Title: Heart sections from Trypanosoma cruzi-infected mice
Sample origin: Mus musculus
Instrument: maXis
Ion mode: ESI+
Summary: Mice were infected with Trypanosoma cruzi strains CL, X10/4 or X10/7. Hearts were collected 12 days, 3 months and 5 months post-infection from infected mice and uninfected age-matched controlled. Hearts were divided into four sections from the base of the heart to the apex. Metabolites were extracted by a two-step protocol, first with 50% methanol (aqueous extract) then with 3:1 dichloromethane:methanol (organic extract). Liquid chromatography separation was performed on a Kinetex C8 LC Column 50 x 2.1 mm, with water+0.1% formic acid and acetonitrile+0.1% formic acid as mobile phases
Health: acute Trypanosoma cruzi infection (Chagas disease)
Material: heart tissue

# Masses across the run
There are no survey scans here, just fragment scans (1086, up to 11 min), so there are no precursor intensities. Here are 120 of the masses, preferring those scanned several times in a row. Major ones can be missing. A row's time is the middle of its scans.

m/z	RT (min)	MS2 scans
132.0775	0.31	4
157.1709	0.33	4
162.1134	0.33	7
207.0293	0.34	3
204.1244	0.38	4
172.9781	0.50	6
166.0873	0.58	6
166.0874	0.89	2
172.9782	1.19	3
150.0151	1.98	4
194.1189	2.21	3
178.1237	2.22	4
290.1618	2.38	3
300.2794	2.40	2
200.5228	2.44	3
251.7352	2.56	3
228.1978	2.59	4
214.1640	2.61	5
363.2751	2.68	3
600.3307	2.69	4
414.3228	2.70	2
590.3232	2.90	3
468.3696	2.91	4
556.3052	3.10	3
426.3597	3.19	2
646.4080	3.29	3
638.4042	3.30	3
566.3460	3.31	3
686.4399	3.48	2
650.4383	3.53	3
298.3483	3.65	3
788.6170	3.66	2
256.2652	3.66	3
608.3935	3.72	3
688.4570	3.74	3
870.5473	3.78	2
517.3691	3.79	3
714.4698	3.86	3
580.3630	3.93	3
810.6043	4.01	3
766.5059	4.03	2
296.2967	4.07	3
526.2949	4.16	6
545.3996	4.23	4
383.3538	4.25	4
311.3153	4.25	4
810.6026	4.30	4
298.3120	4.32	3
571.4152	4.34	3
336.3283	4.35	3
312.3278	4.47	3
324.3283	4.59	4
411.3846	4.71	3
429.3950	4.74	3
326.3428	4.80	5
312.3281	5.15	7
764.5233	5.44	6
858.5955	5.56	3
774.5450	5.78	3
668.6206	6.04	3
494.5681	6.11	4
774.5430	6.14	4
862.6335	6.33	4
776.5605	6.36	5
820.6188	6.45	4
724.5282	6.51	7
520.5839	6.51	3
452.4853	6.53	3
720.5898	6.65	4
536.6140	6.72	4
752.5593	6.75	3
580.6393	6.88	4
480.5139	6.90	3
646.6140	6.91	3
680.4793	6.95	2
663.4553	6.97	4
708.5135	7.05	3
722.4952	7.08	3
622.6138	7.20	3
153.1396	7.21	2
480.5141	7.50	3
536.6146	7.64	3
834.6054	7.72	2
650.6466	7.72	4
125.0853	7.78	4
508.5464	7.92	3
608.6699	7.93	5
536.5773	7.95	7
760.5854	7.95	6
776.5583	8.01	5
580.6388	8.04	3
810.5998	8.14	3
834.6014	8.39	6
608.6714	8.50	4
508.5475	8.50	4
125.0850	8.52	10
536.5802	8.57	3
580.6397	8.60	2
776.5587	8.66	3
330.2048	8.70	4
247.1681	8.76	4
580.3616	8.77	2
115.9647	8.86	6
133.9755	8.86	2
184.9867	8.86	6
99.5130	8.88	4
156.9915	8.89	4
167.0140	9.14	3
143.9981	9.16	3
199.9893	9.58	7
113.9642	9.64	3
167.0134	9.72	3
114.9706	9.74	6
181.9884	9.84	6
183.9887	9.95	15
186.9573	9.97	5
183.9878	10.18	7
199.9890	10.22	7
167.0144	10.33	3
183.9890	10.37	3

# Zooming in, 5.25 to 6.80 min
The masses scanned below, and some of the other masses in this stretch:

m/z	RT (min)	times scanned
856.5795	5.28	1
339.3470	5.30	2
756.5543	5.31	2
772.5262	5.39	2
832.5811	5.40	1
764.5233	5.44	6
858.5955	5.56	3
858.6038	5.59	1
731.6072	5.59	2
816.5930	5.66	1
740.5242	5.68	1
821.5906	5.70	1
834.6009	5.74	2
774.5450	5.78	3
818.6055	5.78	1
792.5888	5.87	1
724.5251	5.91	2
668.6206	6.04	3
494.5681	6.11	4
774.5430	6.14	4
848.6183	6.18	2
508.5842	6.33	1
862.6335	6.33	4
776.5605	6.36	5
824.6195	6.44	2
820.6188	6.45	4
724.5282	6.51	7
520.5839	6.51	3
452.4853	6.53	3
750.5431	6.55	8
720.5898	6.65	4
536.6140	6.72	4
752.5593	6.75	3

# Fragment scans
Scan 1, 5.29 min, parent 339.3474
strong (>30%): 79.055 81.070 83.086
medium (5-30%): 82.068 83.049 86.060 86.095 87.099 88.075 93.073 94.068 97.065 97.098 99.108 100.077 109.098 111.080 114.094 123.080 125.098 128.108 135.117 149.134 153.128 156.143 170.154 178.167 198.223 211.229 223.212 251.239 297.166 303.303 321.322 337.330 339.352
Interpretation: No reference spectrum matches. Formula candidates: C20H43N4+ 0.44. By mass alone: 88.075 C4H10NO+, 86.095 C5H12N+, 86.060 C4H8NO+, 83.086 C6H11+. Possible markers: 86.095 (leucine or isoleucine immonium).

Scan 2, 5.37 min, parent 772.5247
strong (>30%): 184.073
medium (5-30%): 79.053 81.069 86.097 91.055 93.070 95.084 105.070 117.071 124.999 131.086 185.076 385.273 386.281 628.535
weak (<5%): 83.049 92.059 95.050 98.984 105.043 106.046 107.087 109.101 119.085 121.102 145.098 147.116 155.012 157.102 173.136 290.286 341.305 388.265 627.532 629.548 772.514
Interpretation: Tentative composition C45H75NO7P+. This ion alone may not settle the call. (p = 0.54)

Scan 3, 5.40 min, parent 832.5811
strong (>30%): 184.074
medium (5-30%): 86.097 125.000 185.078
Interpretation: Tentative composition C44H83NO11P+. (p = 0.72) Class: Glycerophospholipids.

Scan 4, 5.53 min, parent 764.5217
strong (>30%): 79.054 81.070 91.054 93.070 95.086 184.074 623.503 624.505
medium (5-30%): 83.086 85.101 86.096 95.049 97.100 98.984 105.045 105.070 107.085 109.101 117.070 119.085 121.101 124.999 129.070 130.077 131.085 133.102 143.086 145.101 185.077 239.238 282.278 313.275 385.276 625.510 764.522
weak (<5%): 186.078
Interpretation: Tentative composition C43H75NO8P+. (p = 0.76) Class: Glycerophospholipids.

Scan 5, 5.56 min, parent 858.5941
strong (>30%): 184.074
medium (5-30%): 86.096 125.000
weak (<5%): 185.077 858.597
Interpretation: Tentative composition C46H85NO11P+. (p = 0.80) Class: Glycerophospholipids.

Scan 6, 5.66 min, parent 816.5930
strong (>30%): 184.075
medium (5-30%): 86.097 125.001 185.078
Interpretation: Tentative composition C46H84NNaO7P+. (p = 0.57) Class: Glycerophospholipids.

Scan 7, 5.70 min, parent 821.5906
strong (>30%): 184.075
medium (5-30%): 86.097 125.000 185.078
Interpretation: Tentative composition C47H83NO8P+.

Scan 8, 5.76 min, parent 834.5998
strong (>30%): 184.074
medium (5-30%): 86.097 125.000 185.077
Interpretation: Fragments are those of a phosphatidylcholine. Mass fits PC 40:6, C48H84NO8P, as [M+H]+.

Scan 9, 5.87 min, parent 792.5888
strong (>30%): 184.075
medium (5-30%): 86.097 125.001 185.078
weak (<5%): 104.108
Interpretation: Level 3: PC O-38:6 | C46H82NO7P | [M+H]+.

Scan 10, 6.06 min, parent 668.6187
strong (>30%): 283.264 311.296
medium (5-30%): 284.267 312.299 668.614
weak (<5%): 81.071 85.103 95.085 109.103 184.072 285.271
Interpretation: Tentative composition C41H82NO5+.

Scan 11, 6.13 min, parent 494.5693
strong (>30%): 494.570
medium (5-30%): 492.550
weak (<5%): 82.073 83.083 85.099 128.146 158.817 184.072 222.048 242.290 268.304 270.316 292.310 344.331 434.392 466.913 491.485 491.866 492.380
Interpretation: Tentative composition C34H72N+. A better scan would help confirm this.

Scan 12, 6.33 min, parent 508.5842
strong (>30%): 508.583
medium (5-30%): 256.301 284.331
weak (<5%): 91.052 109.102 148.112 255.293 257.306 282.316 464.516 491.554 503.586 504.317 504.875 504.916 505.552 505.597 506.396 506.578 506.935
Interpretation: Tentative composition C35H74N+. A better scan would help confirm this. (p = 0.77).
Ranked candidates: N-hexadecyl-N-methyloctadecan-1-amine, CCCCCCCCCCCCCCCCCCN(C)CCCCCCCCCCCCCCCC as [M+H]+: 0.12; heptadecyl-hexadecyl-dimethylazanium, CCCCCCCCCCCCCCCCC[N+](C)(C)CCCCCCCCCCCCCCCC as [M]+: 0.09; none of these: 0.79

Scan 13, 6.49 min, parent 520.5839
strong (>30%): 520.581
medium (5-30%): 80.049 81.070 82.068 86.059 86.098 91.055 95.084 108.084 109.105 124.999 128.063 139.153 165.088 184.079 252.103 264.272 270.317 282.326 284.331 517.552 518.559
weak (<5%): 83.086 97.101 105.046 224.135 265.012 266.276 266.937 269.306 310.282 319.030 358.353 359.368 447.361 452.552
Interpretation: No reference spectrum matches. Formula: undetermined. By mass alone: 97.101 C7H13+, 91.055 C7H7+, 86.098 C5H12N+, 86.059 C4H8NO+, 83.086 C6H11+. Possible markers: 91.055 (benzyl or tropylium), 86.098 (leucine or isoleucine immonium).

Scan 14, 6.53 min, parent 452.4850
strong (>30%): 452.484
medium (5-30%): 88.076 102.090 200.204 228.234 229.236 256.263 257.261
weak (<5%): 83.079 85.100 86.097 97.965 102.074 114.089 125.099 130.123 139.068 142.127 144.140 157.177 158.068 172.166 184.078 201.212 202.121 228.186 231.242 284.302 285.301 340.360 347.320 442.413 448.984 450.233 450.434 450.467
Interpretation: C30H62NO+; most likely C30H61NO as [M+H]+. No structure assigned. A better scan would help confirm this. (p = 0.74).
Ranked candidates for C30H61NO [M+H]+: N-hexadecyltetradecanamide, CCCCCCCCCCCCCCCCNC(=O)CCCCCCCCCCCCC: 0.15; N-octadecyldodecanamide, CCCCCCCCCCCCCCCCCCNC(=O)CCCCCCCCCCC: 0.10; N-tetradecylhexadecanamide, CCCCCCCCCCCCCCCC(=O)NCCCCCCCCCCCCCC: 0.10; N-dodecyloctadecanamide, CCCCCCCCCCCCCCCCCC(=O)NCCCCCCCCCCCC: 0.06; none of these: 0.59

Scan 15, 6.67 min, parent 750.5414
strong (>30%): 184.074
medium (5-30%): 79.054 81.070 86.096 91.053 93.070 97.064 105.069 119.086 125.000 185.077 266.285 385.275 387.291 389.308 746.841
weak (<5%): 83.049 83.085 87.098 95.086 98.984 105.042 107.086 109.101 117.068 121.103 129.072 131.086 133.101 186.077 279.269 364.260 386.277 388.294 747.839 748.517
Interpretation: Tentative composition C43H77NO7P+. (p = 0.87) Class: Glycerophospholipids.

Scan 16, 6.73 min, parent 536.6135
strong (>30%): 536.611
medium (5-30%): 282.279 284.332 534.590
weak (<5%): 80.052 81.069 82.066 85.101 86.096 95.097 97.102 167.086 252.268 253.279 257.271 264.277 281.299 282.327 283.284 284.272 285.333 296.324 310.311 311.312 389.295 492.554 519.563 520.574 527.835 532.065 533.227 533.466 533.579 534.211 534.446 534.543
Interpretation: Tentative composition C37H78N+. A better scan would help confirm this.

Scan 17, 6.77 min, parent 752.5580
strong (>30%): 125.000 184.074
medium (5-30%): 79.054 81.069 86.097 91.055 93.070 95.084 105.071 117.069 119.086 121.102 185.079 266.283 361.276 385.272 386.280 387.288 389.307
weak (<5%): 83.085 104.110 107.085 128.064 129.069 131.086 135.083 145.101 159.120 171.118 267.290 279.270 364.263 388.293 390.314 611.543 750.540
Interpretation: Tentative composition C43H79NO7P+. (p = 0.84) Class: Glycerophospholipids. A better scan would help confirm this.

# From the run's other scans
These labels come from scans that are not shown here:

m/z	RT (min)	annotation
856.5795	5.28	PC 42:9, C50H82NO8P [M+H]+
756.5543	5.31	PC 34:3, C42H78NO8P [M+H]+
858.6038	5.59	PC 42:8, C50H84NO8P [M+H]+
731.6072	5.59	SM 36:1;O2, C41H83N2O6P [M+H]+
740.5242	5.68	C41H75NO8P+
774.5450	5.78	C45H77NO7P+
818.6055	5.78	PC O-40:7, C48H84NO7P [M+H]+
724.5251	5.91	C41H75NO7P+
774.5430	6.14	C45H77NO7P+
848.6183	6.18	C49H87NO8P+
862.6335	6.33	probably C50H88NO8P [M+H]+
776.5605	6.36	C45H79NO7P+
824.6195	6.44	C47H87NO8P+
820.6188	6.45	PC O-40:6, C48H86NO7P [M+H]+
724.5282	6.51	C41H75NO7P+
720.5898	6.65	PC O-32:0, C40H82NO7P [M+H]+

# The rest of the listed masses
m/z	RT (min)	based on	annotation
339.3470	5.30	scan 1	no label
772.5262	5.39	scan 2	tentatively C45H75NO7P+
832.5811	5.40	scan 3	tentatively C44H83NO11P+
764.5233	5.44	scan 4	tentatively C43H75NO8P+
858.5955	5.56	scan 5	tentatively C46H85NO11P+
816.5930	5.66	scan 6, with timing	tentatively C46H84NNaO7P+, though it may just be [M+H-H2O]+ of the molecule that gives 834.6009 (PC 40:6)
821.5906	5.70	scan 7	perhaps an isotope peak of C47H83NO8P+
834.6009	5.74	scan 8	PC 40:6, C48H84NO8P [M+H]+
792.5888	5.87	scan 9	PC O-38:6, C46H82NO7P [M+H]+
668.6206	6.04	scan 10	tentatively C41H82NO5+
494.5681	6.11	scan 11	tentatively C34H72N+
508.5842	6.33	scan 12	tentatively C35H74N+
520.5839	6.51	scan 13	no label
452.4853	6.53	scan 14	probably C30H61NO [M+H]+
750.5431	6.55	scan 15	tentatively C43H77NO7P+
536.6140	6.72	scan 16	tentatively C37H78N+
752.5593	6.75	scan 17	tentatively C43H79NO7P+